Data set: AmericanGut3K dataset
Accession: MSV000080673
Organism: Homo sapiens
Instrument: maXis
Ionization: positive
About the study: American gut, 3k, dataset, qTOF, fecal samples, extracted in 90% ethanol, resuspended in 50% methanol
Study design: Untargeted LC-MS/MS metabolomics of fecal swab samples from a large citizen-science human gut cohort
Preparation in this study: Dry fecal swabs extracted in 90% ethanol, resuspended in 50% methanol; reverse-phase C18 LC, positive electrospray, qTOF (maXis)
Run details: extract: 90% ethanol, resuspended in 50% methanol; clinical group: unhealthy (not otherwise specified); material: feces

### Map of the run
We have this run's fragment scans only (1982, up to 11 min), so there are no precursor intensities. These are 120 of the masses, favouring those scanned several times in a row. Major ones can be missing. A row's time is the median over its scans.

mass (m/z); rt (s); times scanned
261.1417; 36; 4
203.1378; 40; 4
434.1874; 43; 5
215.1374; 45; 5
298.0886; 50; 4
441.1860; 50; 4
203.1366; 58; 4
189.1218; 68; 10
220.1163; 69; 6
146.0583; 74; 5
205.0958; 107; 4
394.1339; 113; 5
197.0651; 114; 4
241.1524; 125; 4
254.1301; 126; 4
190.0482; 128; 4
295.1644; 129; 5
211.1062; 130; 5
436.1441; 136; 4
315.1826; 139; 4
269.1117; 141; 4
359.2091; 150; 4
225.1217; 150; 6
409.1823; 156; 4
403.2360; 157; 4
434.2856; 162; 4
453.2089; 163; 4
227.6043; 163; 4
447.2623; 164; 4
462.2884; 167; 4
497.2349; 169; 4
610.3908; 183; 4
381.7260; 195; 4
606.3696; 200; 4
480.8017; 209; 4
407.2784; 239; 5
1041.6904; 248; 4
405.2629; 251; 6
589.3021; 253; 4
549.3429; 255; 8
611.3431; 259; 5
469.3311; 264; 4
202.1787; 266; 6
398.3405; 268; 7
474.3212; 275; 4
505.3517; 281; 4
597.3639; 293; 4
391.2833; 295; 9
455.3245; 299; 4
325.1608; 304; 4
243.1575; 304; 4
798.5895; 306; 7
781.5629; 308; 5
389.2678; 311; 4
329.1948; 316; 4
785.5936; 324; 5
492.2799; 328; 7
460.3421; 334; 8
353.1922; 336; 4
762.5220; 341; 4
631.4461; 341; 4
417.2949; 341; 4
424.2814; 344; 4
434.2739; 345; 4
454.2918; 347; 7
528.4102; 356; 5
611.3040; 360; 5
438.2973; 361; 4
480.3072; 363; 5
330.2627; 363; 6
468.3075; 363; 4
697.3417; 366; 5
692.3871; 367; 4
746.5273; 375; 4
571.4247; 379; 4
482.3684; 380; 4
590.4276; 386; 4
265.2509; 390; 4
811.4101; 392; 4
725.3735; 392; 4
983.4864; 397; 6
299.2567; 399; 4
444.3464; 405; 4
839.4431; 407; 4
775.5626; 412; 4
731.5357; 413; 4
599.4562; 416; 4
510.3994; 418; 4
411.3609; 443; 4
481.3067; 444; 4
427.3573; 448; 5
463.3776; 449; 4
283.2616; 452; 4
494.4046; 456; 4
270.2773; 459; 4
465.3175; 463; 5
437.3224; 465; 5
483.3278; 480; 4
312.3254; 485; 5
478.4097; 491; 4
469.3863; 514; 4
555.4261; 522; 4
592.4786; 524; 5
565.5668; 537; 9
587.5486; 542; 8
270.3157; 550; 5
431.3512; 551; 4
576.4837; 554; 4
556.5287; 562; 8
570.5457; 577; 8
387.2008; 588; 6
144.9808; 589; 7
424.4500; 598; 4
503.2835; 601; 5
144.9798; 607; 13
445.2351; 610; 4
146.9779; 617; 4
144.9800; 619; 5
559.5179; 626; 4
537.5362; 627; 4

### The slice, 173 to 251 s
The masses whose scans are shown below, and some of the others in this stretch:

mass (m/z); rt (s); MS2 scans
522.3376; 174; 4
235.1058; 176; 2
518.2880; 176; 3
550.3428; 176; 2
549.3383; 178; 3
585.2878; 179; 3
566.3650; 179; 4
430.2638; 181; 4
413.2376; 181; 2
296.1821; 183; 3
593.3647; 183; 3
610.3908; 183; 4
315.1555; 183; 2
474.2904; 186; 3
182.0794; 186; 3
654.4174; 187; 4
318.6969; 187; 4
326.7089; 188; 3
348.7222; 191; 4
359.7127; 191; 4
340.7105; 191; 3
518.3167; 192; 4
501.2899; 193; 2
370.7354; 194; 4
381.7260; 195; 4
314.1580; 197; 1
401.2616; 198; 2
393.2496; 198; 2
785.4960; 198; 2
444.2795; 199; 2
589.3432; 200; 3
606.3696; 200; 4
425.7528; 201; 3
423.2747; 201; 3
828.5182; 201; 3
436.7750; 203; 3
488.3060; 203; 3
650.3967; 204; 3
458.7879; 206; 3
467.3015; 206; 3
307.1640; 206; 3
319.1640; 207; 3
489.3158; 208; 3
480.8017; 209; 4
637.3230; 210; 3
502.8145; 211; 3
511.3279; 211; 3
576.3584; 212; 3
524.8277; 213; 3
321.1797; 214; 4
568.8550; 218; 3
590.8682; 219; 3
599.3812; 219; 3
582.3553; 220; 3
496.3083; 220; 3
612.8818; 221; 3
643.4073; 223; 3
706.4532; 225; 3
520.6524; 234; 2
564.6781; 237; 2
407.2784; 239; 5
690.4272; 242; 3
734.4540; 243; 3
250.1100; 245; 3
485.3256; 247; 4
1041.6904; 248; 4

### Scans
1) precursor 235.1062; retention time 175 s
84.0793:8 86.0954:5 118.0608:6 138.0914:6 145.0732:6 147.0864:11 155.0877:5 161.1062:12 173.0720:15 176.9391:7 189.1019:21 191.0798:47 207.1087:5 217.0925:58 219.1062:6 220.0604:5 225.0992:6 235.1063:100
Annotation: The ion is C12H15N2O3+. A better scan would help confirm this.

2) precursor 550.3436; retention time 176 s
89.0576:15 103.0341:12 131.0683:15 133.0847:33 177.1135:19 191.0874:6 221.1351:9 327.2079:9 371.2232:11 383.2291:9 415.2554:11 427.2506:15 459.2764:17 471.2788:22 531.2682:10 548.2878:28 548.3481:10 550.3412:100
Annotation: The ion is C23H52NO13+. A better scan would help confirm this.

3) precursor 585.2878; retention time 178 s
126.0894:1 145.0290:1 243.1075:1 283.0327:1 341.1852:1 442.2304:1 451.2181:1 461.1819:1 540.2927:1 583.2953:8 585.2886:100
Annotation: Tentative composition C24H50KO13+. A better scan would help confirm this.

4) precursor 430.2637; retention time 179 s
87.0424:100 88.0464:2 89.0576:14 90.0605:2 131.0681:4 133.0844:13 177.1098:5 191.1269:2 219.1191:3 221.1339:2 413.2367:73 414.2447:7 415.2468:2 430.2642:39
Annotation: Tentative composition C18H40NO10+. This ion alone may not settle the call. Some main peaks are unassigned, so the spectrum may be mixed.

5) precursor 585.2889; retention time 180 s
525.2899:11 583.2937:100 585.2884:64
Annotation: Tentative composition C24H50KO13+. A better scan would help confirm this. Some main peaks are unassigned, so the spectrum may be mixed.

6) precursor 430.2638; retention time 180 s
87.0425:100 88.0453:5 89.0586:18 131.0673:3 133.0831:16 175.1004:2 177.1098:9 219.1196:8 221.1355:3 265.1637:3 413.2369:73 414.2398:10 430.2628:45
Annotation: Tentative composition C18H40NO10+. This ion alone may not settle the call.

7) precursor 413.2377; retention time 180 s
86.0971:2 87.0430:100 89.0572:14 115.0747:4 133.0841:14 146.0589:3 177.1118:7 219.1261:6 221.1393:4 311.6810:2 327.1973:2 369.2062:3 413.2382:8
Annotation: Ion C18H37O10+, likely [M+H]+ of C18H36O10; structure open. A better scan would help confirm this. Estimated probability 0.76.
Peak assignments: m/z 87.0430 C4H7O2+ | m/z 115.0747 C6H11O2+ | m/z 177.1118 C8H17O4+ | m/z 413.2382 C18H37O10+ precursor

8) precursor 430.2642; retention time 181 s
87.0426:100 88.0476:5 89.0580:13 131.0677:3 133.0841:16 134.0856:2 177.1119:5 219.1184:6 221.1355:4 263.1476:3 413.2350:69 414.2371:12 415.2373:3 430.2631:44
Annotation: Appears at about the same time as scan 7, and together they fit one molecule, C18H36O10, as [M+H]+ there and [M+NH4]+ here. The ion is then C18H40NO10+.

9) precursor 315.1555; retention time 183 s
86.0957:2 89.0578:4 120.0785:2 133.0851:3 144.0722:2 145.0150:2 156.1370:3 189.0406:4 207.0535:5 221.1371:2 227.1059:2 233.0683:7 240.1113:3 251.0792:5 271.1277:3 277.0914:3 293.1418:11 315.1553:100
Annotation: By mass alone: 86.0957 C5H12N+.

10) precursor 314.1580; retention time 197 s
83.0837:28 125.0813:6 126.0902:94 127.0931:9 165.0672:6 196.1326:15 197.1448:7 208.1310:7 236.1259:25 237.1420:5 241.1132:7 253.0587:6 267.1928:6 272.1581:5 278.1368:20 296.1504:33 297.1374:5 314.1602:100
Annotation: Neutral losses: 2 H2O to 278.1368. By mass alone: 125.0813 C5H9N4+.

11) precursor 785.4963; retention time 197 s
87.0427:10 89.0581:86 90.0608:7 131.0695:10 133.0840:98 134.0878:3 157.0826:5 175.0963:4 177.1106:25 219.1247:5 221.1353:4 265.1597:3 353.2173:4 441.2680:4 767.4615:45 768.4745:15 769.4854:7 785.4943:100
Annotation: Tentative composition C34H74NO18+. What was isolated is the M+1 isotope of that ion.

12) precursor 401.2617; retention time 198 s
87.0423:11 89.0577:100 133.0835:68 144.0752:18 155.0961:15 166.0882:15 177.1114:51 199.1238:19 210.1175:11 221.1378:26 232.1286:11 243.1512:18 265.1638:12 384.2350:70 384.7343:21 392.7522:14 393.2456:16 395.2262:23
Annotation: Tentative composition C20H37N2O6+. A better scan would help confirm this. Some main peaks are unassigned, so the spectrum may be mixed.

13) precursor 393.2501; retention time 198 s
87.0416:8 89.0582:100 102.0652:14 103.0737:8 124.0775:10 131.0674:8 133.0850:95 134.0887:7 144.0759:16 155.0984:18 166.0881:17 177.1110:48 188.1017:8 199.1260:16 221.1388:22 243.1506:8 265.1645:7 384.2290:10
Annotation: By mass alone: 144.0759 C5H10N3O2+, 102.0652 C3H8N3O+.

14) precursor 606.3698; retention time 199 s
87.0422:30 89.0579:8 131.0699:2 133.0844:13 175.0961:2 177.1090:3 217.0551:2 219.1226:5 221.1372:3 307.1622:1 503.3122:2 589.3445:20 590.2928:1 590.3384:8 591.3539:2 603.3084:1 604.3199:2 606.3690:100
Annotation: Tentative composition C26H56NO14+. A better scan would help confirm this.

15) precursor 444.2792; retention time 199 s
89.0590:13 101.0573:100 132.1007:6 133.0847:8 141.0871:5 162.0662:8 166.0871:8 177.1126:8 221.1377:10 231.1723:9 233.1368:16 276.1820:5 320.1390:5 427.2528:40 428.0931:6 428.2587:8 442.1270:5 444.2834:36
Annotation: Neutral losses: NH3 to 427.2528. By mass alone: 89.0590 C4H9O2+.

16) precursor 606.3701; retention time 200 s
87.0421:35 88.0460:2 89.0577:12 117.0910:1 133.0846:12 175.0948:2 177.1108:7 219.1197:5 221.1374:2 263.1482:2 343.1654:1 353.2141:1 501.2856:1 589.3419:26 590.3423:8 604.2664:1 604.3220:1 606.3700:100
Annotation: Tentative composition C26H56NO14+. A better scan would help confirm this.

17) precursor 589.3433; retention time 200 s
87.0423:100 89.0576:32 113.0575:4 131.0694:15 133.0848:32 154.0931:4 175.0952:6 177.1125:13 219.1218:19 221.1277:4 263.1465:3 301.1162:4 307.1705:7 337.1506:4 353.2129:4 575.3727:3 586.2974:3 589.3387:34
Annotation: Tentative composition C26H53O14+. A better scan would help confirm this. Some main peaks are unassigned, so the spectrum may be mixed.

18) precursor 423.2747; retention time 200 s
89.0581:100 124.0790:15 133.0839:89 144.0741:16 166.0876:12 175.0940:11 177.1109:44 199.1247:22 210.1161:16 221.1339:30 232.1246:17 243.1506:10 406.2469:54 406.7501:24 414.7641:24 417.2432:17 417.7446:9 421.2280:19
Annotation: Neutral losses: NH3 to 406.2469.

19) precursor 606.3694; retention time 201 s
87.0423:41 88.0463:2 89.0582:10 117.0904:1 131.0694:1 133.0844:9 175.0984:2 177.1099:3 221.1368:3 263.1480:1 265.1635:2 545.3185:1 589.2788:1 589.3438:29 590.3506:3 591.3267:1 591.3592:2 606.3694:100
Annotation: Tentative composition C26H56NO14+. A better scan would help confirm this.

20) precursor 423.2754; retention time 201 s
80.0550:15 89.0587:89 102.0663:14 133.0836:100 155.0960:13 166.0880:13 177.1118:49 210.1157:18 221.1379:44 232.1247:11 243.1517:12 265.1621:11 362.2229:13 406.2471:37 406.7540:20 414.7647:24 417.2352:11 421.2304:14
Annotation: Neutral losses: NH3 to 406.2471. By mass alone: 89.0587 C4H9O2+.

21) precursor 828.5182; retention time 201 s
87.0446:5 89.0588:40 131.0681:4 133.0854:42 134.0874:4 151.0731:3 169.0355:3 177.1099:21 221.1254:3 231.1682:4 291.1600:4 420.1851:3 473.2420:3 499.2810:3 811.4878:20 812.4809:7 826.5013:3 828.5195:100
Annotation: [M+NH4]+ of C36H74O19, probably OCCOCCOCCOCCOCCOCCOCCOCCOCCOCCOCCOCCOCCOCCOCCOCCOCCOCCO. Estimated probability 0.71. Likely class: Organooxygen compounds.
Peak assignments: m/z 87.0446 C4H7O2+ | m/z 89.0588 C4H9O2+ (piece *CCOCCO) | m/z 133.0854 C6H13O3+ (piece *CCOCCOCCO) | m/z 291.1600 C17H23O4+ | m/z 420.1851 C18H30NO10+ | m/z 811.4878 C36H75O19+ (loss of NH3) | m/z 812.4809 C35H74NO19+ (loss of CH4) | m/z 828.5195 C36H78NO19+ precursor
Structure candidates for C36H74O19 [M+NH4]+, most likely first: 71% OCCOCCOCCOCCOCCOCCOCCOCCOCCOCCOCCOCCOCCOCCOCCOCCOCCOCCO | 29% something else

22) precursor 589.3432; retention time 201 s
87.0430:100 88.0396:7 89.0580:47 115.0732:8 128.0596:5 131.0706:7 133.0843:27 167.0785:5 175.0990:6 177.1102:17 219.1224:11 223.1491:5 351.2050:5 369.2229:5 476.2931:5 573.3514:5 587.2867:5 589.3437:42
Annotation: Ion C26H53O14+, likely [M+H]+ of C26H52O14; structure open. A better scan would help confirm this. Estimated probability 0.80.
Peak assignments: m/z 87.0430 C4H7O2+ | m/z 131.0706 C6H11O3+ | m/z 219.1224 C10H19O5+ | m/z 223.1491 C17H19+ | m/z 589.3437 C26H53O14+ precursor
Structure candidates for C26H52O14 [M+H]+, most likely first: 16% CC(=O)OCCOCCOCCOCCOCCOCCOCCOCCOCCOCCOCCOCCO (in silico) | 4% COC(=O)CCOCCOCCOCCOCCOCCOCCOCCOCCOCCOCCOCCO | 80% something else

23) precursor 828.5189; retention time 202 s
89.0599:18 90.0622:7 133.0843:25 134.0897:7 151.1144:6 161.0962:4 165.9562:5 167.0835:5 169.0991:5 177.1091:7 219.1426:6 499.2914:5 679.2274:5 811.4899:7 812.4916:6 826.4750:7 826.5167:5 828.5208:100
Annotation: Tentative composition C36H78NO19+. A better scan would help confirm this.

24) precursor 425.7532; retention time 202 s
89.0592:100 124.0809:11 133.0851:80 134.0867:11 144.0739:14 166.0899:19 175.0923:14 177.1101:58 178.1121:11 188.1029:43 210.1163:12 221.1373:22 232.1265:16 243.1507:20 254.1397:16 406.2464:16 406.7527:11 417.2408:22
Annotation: By mass alone: 89.0592 C4H9O2+.

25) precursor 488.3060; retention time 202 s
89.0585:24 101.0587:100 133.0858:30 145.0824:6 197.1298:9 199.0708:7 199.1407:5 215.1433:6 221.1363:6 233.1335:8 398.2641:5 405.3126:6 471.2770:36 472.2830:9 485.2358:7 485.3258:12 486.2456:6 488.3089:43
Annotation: Tentative composition C21H46NO11+. Estimated probability 0.59.
Peak assignments: m/z 89.0585 C4H9O2+ | m/z 101.0587 C5H9O2+ | m/z 133.0858 C6H13O3+ | m/z 215.1433 C15H19O+ | m/z 471.2770 C21H43O11+ (loss of NH3) | m/z 488.3089 C21H46NO11+ precursor

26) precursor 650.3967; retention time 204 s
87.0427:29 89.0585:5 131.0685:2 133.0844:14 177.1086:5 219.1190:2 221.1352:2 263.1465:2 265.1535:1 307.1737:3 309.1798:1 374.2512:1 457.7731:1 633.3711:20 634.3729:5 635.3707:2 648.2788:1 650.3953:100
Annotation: The ion is C28H60NO15+. A better scan would help confirm this.

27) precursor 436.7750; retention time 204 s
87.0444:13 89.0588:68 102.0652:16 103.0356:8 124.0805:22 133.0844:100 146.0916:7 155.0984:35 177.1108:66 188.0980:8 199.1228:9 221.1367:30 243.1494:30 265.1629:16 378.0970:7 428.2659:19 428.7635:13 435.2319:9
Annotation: By mass alone: 146.0916 C5H12N3O2+, 102.0652 C3H8N3O+, 89.0588 C4H9O2+, 87.0444 C4H7O2+.

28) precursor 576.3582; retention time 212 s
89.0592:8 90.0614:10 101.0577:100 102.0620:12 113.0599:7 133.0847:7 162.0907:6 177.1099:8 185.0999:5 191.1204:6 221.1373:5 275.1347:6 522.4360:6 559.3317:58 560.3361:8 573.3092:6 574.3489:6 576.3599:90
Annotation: Tentative composition C25H54NO13+.

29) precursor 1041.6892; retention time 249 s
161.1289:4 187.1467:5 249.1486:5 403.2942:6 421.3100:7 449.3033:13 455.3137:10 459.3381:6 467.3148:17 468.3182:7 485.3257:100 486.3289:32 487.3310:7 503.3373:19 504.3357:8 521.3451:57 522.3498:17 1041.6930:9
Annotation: Ion C60H97O14+, likely [2M+H]+ of C30H48O7; structure open. This ion alone may not settle the call. Estimated probability 0.74.
Peak assignments: m/z 187.1467 C14H19+ | m/z 249.1486 C15H21O3+ | m/z 421.3100 C29H41O2+ | m/z 449.3033 C30H41O3+ | m/z 455.3137 C29H43O4+ | m/z 467.3148 C30H43O4+ | m/z 485.3257 C30H45O5+ | m/z 503.3373 C30H47O6+ | m/z 1041.6930 C60H97O14+ precursor

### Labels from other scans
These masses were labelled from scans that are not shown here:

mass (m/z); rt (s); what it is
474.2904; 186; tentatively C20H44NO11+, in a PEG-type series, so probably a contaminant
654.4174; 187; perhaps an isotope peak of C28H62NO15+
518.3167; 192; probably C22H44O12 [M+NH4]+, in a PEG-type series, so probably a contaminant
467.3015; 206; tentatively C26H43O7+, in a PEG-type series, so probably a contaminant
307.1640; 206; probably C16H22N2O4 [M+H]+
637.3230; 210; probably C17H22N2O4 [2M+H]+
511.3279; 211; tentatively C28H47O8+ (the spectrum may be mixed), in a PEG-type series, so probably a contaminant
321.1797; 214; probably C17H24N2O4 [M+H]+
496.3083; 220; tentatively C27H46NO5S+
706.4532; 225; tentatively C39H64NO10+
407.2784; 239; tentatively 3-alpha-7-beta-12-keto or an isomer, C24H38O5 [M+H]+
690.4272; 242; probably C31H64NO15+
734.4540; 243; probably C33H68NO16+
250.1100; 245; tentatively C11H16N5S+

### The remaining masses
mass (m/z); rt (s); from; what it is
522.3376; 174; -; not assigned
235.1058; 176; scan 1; probably C12H15N2O3+
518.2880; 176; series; probably a PEG-type polymer or detergent, one of a series 44.026 Da apart in neutral mass
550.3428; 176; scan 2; probably C23H52NO13+
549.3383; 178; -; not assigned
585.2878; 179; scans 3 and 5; tentatively C24H50KO13+, in a PEG-type series, so probably a contaminant
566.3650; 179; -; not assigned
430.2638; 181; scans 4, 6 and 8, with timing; probably [M+NH4]+ of the molecule that gives 413.2376 (C18H36O10), in a PEG-type series, so probably a contaminant
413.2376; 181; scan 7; probably C18H36O10 [M+H]+, in a PEG-type series, so probably a contaminant
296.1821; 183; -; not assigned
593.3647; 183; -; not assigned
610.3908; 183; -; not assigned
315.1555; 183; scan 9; not assigned
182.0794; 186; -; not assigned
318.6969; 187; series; probably a PEG-type polymer or detergent, one of a series 44.026 Da apart in neutral mass
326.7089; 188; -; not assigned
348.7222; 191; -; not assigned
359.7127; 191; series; probably a PEG-type polymer or detergent, one of a series 44.026 Da apart in neutral mass
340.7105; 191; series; probably a PEG-type polymer or detergent, one of a series 44.026 Da apart in neutral mass
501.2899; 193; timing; probably [M+H]+ of the molecule that gives 518.3167 (C22H44O12), in a PEG-type series, so probably a contaminant
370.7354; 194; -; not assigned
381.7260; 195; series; probably a PEG-type polymer or detergent, one of a series 44.026 Da apart in neutral mass
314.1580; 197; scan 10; not assigned
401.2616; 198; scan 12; tentatively C20H37N2O6+ (the spectrum may be mixed)
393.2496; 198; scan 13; not assigned
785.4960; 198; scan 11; perhaps an isotope peak of C34H74NO18+
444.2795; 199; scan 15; not assigned
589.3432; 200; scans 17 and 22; probably C26H52O14 [M+H]+, in a PEG-type series, so probably a contaminant
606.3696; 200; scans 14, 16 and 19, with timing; probably [M+NH4]+ of the molecule that gives 589.3432 (C26H52O14), in a PEG-type series, so probably a contaminant
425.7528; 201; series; probably a PEG-type polymer or detergent, one of a series 44.026 Da apart in neutral mass
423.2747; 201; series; probably a PEG-type polymer or detergent, one of a series 44.026 Da apart in neutral mass
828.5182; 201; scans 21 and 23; likely OCCOCCOCCOCCOCCOCCOCCOCCOCCOCCOCCOCCOCCOCCOCCOCCOCCOCCO, C36H74O19 [M+NH4]+, usually a lab contaminant
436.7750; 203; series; probably a PEG-type polymer or detergent, one of a series 44.026 Da apart in neutral mass
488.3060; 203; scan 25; tentatively C21H46NO11+
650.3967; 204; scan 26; probably C28H60NO15+, in a PEG-type series, so probably a contaminant
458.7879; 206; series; probably a PEG-type polymer or detergent, one of a series 44.026 Da apart in neutral mass
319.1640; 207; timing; probably [M+H]+ of the molecule that gives 637.3230 (C17H22N2O4)
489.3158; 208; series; probably a PEG-type polymer or detergent, one of a series 44.026 Da apart in neutral mass
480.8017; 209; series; probably a PEG-type polymer or detergent, one of a series 44.026 Da apart in neutral mass
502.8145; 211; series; probably a PEG-type polymer or detergent, one of a series 44.026 Da apart in neutral mass
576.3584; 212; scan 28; tentatively C25H54NO13+
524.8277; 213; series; probably a PEG-type polymer or detergent, one of a series 44.026 Da apart in neutral mass
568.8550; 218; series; probably a PEG-type polymer or detergent, one of a series 44.026 Da apart in neutral mass
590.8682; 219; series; probably a PEG-type polymer or detergent, one of a series 44.026 Da apart in neutral mass
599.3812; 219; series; probably a PEG-type polymer or detergent, one of a series 44.026 Da apart in neutral mass
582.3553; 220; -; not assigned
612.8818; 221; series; probably a PEG-type polymer or detergent, one of a series 44.026 Da apart in neutral mass
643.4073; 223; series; probably a PEG-type polymer or detergent, one of a series 44.026 Da apart in neutral mass
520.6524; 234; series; probably a PEG-type polymer or detergent, one of a series 44.026 Da apart in neutral mass
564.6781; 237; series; probably a PEG-type polymer or detergent, one of a series 44.026 Da apart in neutral mass
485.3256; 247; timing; probably [M+H-2H2O]+ of the molecule that gives 1041.6904 (C30H48O7)
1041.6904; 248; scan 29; probably C30H48O7 [2M+H]+

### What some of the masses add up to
- At 181 s, 2 masses probably come from one molecule, C18H36O10, in a PEG-type series, so probably a contaminant: 413.2376 [M+H]+ and 430.2638 [M+NH4]+.
- At 192 s, 2 masses probably come from one molecule, C22H44O12, in a PEG-type series, so probably a contaminant: 518.3167 [M+NH4]+ and 501.2899 [M+H]+.
- At 200 s, 2 masses probably come from one molecule, C26H52O14, in a PEG-type series, so probably a contaminant: 589.3432 [M+H]+ and 606.3696 [M+NH4]+.
- At 210 s, 2 masses probably come from one molecule, C17H22N2O4: 637.3230 [2M+H]+ and 319.1640 [M+H]+.
- At 248 s, 2 masses probably come from one molecule, C30H48O7: 1041.6904 [2M+H]+ and 485.3256 [M+H-2H2O]+.